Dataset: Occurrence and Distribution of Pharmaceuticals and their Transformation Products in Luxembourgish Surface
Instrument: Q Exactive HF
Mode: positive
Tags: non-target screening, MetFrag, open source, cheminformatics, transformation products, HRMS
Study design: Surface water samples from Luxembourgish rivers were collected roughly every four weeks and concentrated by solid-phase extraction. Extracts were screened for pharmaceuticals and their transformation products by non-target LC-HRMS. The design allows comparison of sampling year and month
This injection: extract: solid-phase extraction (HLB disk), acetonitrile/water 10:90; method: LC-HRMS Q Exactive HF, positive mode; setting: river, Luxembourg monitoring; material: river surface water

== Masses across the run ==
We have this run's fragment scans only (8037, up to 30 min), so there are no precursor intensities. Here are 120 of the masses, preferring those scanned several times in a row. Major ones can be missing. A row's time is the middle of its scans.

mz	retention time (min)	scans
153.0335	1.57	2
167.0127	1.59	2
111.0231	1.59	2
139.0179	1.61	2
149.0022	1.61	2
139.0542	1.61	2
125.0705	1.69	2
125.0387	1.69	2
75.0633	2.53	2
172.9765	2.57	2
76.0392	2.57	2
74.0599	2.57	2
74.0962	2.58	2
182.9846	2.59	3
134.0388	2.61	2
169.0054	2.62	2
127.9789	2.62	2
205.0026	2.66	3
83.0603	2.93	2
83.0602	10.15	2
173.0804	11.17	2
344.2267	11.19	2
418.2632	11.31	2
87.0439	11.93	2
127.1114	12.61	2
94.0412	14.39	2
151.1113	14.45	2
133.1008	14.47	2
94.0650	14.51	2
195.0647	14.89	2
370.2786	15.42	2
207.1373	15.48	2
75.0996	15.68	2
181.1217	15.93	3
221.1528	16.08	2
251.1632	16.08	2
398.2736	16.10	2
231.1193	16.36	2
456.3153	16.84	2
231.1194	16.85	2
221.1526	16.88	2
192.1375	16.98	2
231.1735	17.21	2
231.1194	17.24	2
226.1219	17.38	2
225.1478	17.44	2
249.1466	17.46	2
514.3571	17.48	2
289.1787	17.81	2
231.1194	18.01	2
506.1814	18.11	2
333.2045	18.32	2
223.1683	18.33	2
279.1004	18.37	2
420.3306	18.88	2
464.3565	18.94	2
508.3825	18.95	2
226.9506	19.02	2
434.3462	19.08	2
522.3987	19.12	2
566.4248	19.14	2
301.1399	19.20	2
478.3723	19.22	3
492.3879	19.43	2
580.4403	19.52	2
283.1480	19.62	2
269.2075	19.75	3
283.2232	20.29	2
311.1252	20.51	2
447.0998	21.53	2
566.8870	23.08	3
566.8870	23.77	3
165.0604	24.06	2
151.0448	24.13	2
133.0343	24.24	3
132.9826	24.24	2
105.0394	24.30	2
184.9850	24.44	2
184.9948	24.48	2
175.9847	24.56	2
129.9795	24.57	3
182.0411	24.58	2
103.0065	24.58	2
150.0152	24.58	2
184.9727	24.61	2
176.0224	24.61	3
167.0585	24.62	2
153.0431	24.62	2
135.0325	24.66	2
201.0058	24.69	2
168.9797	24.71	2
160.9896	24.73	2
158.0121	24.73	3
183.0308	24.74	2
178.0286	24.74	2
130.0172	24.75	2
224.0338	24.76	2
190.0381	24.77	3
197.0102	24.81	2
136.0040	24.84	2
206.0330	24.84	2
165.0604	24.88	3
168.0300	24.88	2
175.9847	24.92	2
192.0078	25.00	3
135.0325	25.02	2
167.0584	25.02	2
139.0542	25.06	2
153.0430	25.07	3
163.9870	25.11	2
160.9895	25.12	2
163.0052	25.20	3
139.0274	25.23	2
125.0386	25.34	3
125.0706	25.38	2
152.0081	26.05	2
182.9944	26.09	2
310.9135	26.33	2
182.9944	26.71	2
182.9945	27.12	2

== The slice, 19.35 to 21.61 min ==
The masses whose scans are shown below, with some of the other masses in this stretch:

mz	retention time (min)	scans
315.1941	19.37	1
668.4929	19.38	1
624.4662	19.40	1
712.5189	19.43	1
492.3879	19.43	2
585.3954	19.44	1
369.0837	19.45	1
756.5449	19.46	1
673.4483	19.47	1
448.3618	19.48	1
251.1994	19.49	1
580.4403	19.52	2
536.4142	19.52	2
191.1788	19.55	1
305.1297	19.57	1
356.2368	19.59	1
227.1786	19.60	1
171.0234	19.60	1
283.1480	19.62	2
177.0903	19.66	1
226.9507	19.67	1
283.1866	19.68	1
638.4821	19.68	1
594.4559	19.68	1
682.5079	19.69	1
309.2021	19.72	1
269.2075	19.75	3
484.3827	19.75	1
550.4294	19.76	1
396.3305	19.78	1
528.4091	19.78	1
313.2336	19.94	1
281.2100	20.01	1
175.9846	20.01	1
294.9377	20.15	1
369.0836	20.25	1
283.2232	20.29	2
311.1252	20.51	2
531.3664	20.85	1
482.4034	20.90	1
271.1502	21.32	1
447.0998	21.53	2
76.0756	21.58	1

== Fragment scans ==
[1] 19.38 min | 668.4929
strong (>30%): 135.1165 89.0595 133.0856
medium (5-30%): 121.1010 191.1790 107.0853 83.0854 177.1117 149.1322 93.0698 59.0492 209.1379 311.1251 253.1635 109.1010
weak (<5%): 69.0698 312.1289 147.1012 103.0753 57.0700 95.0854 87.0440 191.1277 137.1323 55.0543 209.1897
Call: Ion formula probably C34H70NO11+. This spectrum alone may not be enough to confirm it. (p = 0.61).
Annotated peaks: 253.1635: C11H25O6+ | 209.1379: C9H21O5+ | 191.1790: C14H23+ | 177.1117: C8H17O4+ | 149.1322: C11H17+ | 135.1165: C10H15+ | 133.0856: C6H13O3+ | 121.1010: C9H13+ | 109.1010: C8H13+ | 107.0853: C8H11+ | 93.0698: C7H9+ | 89.0595: C4H9O2+ | 83.0854: C6H11+ | 59.0492: C3H7O+

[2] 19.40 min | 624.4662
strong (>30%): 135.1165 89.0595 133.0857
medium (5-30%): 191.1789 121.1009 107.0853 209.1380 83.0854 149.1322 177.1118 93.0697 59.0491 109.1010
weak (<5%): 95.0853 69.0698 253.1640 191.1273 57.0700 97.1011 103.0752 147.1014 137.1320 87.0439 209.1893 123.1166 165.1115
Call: Ion formula probably C32H66NO10+. (p = 0.63).
Annotated peaks: 253.1640: C11H25O6+ | 209.1380: C9H21O5+ | 191.1789: C14H23+ | 177.1118: C8H17O4+ | 149.1322: C11H17+ | 135.1165: C10H15+ | 133.0857: C6H13O3+ | 121.1009: C9H13+ | 109.1010: C8H13+ | 107.0853: C8H11+ | 95.0853: C7H11+ | 93.0697: C7H9+ | 89.0595: C4H9O2+ | 83.0854: C6H11+ | 69.0698: C5H9+ | 59.0491: C3H7O+

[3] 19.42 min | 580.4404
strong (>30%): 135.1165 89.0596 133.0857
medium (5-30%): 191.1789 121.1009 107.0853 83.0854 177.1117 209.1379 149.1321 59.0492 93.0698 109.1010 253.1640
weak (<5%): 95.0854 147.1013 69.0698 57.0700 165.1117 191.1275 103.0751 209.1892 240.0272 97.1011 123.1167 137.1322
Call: Ion formula probably C30H62NO9+. A better scan would help confirm this. (p = 0.76).
Annotated peaks: 253.1640: C11H25O6+ | 209.1379: C9H21O5+ | 191.1789: C14H23+ | 177.1117: C8H17O4+ | 165.1117: C7H17O4+ | 149.1321: C11H17+ | 147.1013: C7H15O3+ | 135.1165: C10H15+ | 133.0857: C6H13O3+ | 121.1009: C9H13+ | 109.1010: C8H13+ | 107.0853: C8H11+ | 95.0854: C7H11+ | 93.0698: C7H9+ | 89.0596: C4H9O2+ | 83.0854: C6H11+ | 69.0698: C5H9+ | 59.0492: C3H7O+ | 57.0700: C4H9+

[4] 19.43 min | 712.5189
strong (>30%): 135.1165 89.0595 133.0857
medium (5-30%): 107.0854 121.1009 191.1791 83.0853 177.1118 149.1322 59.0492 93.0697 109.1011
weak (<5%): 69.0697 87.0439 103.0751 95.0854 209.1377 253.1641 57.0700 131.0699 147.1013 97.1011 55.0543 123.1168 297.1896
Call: C36H74NO12+; most likely C36H70O12 as [M+NH4]+. No structure assigned. (p = 0.86).
Annotated peaks: 191.1791: C14H23+ | 177.1118: C8H17O4+ | 149.1322: C11H17+ | 135.1165: C10H15+ | 133.0857: C6H13O3+ | 121.1009: C9H13+ | 109.1011: C8H13+ | 107.0854: C8H11+ | 103.0751: C5H11O2+ | 95.0854: C7H11+ | 93.0697: C7H9+ | 89.0595: C4H9O2+ | 87.0439: C4H7O2+ | 83.0853: C6H11+ | 69.0697: C5H9+ | 59.0492: C3H7O+

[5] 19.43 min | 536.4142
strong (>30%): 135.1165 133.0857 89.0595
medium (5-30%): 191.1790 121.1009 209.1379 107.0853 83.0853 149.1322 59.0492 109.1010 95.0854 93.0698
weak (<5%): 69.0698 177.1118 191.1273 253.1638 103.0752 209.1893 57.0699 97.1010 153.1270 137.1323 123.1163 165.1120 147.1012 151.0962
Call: C28H58NO8+; most likely C28H54O8 as [M+NH4]+. No structure assigned. A better scan would help confirm this. (p = 0.71).
Annotated peaks: 253.1638: C11H25O6+ | 209.1379: C9H21O5+ | 191.1790: C14H23+ | 191.1273: C9H19O4+ | 149.1322: C11H17+ | 135.1165: C10H15+ | 121.1009: C9H13+ | 109.1010: C8H13+ | 107.0853: C8H11+ | 95.0854: C7H11+ | 93.0698: C7H9+ | 83.0853: C6H11+ | 69.0698: C5H9+ | 59.0492: C3H7O+

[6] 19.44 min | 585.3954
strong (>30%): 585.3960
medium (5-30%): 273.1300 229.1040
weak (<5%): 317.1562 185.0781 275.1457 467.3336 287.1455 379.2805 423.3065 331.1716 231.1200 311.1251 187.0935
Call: Ion formula probably C30H58NaO9+. This ion alone may not settle the call. (p = 0.68).
Annotated peaks: 585.3960: C30H58NaO9+ precursor | 467.3336: C25H48NaO6+ | 423.3065: C23H44NaO5+ | 379.2805: C21H40NaO4+ | 331.1716: C14H28NaO7+ | 317.1562: C13H26NaO7+ | 287.1455: C12H24NaO6+ | 275.1457: C11H24NaO6+ | 273.1300: C11H22NaO6+ | 231.1200: C9H20NaO5+ | 229.1040: C9H18NaO5+ | 185.0781: C7H14NaO4+

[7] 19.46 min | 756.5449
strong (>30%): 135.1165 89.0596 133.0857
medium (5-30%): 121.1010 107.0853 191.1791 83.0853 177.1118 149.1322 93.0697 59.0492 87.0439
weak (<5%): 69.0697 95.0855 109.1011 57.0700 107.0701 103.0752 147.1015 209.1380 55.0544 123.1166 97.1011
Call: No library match. Ranked ion formulas (unconfirmed): C38H78NO13+, score 0.52. Assuming C38H78NO13+: assigned product ions: 191.1791 C14H23+, 177.1118 C8H17O4+, 149.1322 C11H17+, 135.1165 C10H15+, 133.0857 C6H13O3+, 121.1010 C9H13+, 109.1011 C8H13+, 107.0853 C8H11+, 95.0855 C7H11+, 93.0697 C7H9+, 89.0596 C4H9O2+, 87.0439 C4H7O2+, 83.0853 C6H11+, 69.0697 C5H9+, 59.0492 C3H7O+, 57.0700 C4H9+.

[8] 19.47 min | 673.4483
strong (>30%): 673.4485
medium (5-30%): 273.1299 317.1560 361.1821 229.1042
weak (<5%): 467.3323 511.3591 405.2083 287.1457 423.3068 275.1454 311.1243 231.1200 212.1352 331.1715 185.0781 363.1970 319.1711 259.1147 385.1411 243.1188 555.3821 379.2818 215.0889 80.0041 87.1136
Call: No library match. Formula: undetermined.

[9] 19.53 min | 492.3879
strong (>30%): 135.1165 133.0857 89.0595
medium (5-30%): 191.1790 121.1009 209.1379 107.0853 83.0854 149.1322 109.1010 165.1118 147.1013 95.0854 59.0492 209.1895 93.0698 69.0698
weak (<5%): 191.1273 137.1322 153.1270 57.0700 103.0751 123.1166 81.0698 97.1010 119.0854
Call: C26H54NO7+; most likely C26H50O7 as [M+NH4]+. No structure assigned. (p = 0.77).
Annotated peaks: 209.1895: C14H25O+ | 209.1379: C9H21O5+ | 191.1790: C14H23+ | 191.1273: C9H19O4+ | 165.1118: C7H17O4+ | 153.1270: C10H17O+ | 149.1322: C11H17+ | 147.1013: C7H15O3+ | 137.1322: C10H17+ | 135.1165: C10H15+ | 121.1009: C9H13+ | 109.1010: C8H13+ | 107.0853: C8H11+ | 95.0854: C7H11+ | 93.0698: C7H9+ | 83.0854: C6H11+ | 69.0698: C5H9+ | 59.0492: C3H7O+

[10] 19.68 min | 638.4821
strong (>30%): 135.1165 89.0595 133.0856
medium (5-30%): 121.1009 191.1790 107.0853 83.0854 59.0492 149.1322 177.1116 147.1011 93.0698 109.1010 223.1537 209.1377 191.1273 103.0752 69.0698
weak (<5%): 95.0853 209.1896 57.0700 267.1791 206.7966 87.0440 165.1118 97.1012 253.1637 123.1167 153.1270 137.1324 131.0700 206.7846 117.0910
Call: Ion formula probably C33H68NO10+. (p = 0.57).
Annotated peaks: 223.1537: C10H23O5+ | 209.1377: C9H21O5+ | 191.1790: C14H23+ | 191.1273: C9H19O4+ | 177.1116: C8H17O4+ | 149.1322: C11H17+ | 147.1011: C7H15O3+ | 135.1165: C10H15+ | 133.0856: C6H13O3+ | 121.1009: C9H13+ | 109.1010: C8H13+ | 107.0853: C8H11+ | 103.0752: C5H11O2+ | 95.0853: C7H11+ | 93.0698: C7H9+ | 89.0595: C4H9O2+ | 83.0854: C6H11+ | 69.0698: C5H9+ | 59.0492: C3H7O+

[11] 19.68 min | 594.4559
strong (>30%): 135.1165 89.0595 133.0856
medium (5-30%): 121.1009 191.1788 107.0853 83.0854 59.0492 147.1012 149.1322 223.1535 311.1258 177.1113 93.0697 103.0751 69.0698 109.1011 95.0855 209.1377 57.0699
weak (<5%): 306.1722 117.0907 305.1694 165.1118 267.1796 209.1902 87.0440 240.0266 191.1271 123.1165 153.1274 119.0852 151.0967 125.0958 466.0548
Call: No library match. Ranked ion formulas (unconfirmed): C31H64NO9+, score 0.66. If right, neutral C31H60O9, [M+NH4]+. Assuming C31H64NO9+: fragment formulas: 223.1535 C10H23O5+, 209.1377 C9H21O5+, 191.1788 C14H23+, 165.1118 C7H17O4+, 149.1322 C11H17+, 147.1012 C7H15O3+, 135.1165 C10H15+, 121.1009 C9H13+, 117.0907 C6H13O2+, 109.1011 C8H13+, 107.0853 C8H11+, 103.0751 C5H11O2+, 95.0855 C7H11+, 93.0697 C7H9+, 83.0854 C6H11+, 69.0698 C5H9+, 59.0492 C3H7O+, 57.0699 C4H9+.

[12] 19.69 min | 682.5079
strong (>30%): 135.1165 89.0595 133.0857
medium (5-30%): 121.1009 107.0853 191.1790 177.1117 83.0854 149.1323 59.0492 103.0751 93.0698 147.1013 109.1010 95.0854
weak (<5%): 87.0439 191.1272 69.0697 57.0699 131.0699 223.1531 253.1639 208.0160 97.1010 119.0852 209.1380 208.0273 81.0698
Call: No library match. Ranked ion formulas (unconfirmed): C35H72NO11+, score 0.37. Fragments with one fitting formula: 149.1323 C11H17+, 147.1013 C7H15O3+, 135.1165 C10H15+, 133.0857 C6H13O3+, 121.1009 C9H13+, 109.1010 C8H13+, 107.0853 C8H11+, 103.0751 C5H11O2+, 95.0854 C7H11+, 93.0698 C7H9+, 89.0595 C4H9O2+, 83.0854 C6H11+, 59.0492 C3H7O+.

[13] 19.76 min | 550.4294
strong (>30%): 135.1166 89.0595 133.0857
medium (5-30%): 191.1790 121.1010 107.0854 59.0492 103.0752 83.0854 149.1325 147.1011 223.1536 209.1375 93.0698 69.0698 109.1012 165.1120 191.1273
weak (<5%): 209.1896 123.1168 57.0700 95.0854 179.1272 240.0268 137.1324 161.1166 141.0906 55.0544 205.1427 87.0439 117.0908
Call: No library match. Ranked ion formulas (unconfirmed): C29H60NO8+, score 0.70. If right, neutral C29H56O8, [M+NH4]+. Assuming C29H60NO8+: assigned product ions: 223.1536 C10H23O5+, 209.1896 C14H25O+, 209.1375 C9H21O5+, 191.1790 C14H23+, 191.1273 C9H19O4+, 165.1120 C7H17O4+, 149.1325 C11H17+, 147.1011 C7H15O3+, 135.1166 C10H15+, 123.1168 C9H15+, 121.1010 C9H13+, 109.1012 C8H13+, 107.0854 C8H11+, 103.0752 C5H11O2+, 93.0698 C7H9+, 83.0854 C6H11+, 69.0698 C5H9+, 59.0492 C3H7O+, 57.0700 C4H9+.

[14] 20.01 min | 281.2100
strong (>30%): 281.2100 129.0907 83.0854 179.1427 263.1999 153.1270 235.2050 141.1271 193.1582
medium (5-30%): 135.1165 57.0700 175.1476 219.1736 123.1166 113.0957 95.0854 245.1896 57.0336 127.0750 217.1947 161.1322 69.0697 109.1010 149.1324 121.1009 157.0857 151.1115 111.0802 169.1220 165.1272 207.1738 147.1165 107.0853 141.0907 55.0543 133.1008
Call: Ion formula probably C17H29O3+. (p = 0.76).
Annotated peaks: 281.2100: C17H29O3+ precursor | 263.1999: C17H27O2+ | 245.1896: C17H25O+ | 235.2050: C16H27O+ | 219.1736: C15H23O+ | 217.1947: C16H25+ | 207.1738: C14H23O+ | 193.1582: C13H21O+ | 179.1427: C12H19O+ | 175.1476: C13H19+ | 169.1220: C10H17O2+ | 165.1272: C11H17O+ | 161.1322: C12H17+ | 157.0857: C8H13O3+ | 153.1270: C10H17O+ | 151.1115: C10H15O+ | 149.1324: C11H17+ | 147.1165: C11H15+ | 141.1271: C9H17O+ | 141.0907: C8H13O2+ | 135.1165: C10H15+ | 133.1008: C10H13+ | 129.0907: C7H13O2+ | 127.0750: C7H11O2+ | 123.1166: C9H15+ | 121.1009: C9H13+ | 113.0957: C7H13O+ | 111.0802: C7H11O+ | 109.1010: C8H13+ | 107.0853: C8H11+ | 95.0854: C7H11+ | 83.0854: C6H11+ | 69.0697: C5H9+ | 57.0700: C4H9+ | 57.0336: C3H5O+ | 55.0543: C4H7+

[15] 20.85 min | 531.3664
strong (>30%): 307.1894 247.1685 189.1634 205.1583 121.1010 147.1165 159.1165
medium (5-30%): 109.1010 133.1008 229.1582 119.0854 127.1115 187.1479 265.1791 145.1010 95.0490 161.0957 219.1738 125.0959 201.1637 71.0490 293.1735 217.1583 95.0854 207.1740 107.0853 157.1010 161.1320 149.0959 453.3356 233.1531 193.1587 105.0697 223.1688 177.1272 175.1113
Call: Composition C32H51O6+; not identified further. (p = 0.94).
Annotated peaks: 453.3356: C30H45O3+ | 307.1894: C18H27O4+ | 293.1735: C17H25O4+ | 265.1791: C16H25O3+ | 247.1685: C16H23O2+ | 233.1531: C15H21O2+ | 229.1582: C16H21O+ | 223.1688: C14H23O2+ | 219.1738: C15H23O+ | 217.1583: C15H21O+ | 207.1740: C14H23O+ | 205.1583: C14H21O+ | 201.1637: C15H21+ | 193.1587: C13H21O+ | 189.1634: C14H21+ | 187.1479: C14H19+ | 177.1272: C12H17O+ | 175.1113: C12H15O+ | 161.1320: C12H17+ | 161.0957: C11H13O+ | 159.1165: C12H15+ | 157.1010: C12H13+ | 149.0959: C10H13O+ | 147.1165: C11H15+ | 145.1010: C11H13+ | 133.1008: C10H13+ | 127.1115: C8H15O+ | 125.0959: C8H13O+ | 121.1010: C9H13+ | 119.0854: C9H11+ | 109.1010: C8H13+ | 107.0853: C8H11+ | 105.0697: C8H9+ | 95.0854: C7H11+ | 95.0490: C6H7O+ | 71.0490: C4H7O+

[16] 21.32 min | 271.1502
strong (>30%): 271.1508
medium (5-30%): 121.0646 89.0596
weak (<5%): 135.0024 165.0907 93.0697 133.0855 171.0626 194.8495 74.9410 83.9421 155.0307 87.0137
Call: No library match. Formula: undetermined. Fragments with one fitting formula: 133.0855 C6H13O3+, 93.0697 C7H9+, 89.0596 C4H9O2+.

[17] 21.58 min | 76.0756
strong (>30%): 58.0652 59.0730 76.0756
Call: Likely Trimethylamine N-oxide, C[N+](C)(C)[O-] or a close isomer (C3H9NO, [M+H]+). (p = 0.83). Class: Organonitrogen compounds.
Possible structures for C3H9NO [M+H]+ (probability): Trimethylamine N-oxide, C[N+](C)(C)[O-] (0.45) | not listed (0.55)
Annotated peaks: 76.0756: C3H10NO+ precursor | 58.0652: C3H8N+

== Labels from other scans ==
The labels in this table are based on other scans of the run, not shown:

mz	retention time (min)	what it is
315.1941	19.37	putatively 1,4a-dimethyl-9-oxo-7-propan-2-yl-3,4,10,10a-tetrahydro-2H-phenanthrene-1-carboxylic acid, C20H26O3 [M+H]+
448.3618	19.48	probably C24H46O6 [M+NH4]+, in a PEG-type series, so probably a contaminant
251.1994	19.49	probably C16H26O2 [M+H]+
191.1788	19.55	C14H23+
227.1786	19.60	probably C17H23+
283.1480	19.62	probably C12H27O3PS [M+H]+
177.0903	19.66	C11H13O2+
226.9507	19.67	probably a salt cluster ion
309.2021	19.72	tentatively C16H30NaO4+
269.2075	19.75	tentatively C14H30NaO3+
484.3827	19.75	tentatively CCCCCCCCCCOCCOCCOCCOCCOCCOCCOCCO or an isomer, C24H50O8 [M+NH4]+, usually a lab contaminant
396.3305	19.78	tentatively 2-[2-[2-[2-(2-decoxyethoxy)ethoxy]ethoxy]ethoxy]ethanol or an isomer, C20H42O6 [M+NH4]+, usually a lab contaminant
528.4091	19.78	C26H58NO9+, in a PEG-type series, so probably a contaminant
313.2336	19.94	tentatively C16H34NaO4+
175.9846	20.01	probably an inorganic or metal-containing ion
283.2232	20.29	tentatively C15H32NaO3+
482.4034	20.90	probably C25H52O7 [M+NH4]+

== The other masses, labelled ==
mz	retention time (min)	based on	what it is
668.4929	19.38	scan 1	tentatively C34H70NO11+, in a PEG-type series, so probably a contaminant
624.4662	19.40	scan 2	tentatively C32H66NO10+, in a PEG-type series, so probably a contaminant
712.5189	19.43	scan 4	probably C36H70O12 [M+NH4]+, in a PEG-type series, so probably a contaminant
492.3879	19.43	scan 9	probably C26H50O7 [M+NH4]+, in a PEG-type series, so probably a contaminant
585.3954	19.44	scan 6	tentatively C30H58NaO9+
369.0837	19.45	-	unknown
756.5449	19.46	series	likely a PEG-type polymer or detergent, in a series with steps of C2H4O
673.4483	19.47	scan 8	unknown
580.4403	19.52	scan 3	tentatively C30H62NO9+, in a PEG-type series, so probably a contaminant
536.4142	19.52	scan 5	probably C28H54O8 [M+NH4]+, in a PEG-type series, so probably a contaminant
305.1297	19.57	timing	probably [M+Na]+ of the molecule that gives 283.1480 (C12H27O3PS)
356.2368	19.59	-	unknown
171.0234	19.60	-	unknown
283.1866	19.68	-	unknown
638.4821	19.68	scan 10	tentatively C33H68NO10+
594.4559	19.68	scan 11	unknown
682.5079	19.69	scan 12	unknown
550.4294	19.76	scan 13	unknown
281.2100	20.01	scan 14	tentatively C17H29O3+
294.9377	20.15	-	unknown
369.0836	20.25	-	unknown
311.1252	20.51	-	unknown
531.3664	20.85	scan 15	C32H51O6+
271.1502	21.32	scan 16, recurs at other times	unknown (perhaps background, or a peak's tail)
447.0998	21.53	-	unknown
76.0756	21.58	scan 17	likely Trimethylamine N-oxide or an isomer, C3H9NO [M+H]+

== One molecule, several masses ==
- At 19.62 min, 2 masses probably come from one molecule, C12H27O3PS: 283.1480 [M+H]+ and 305.1297 [M+Na]+.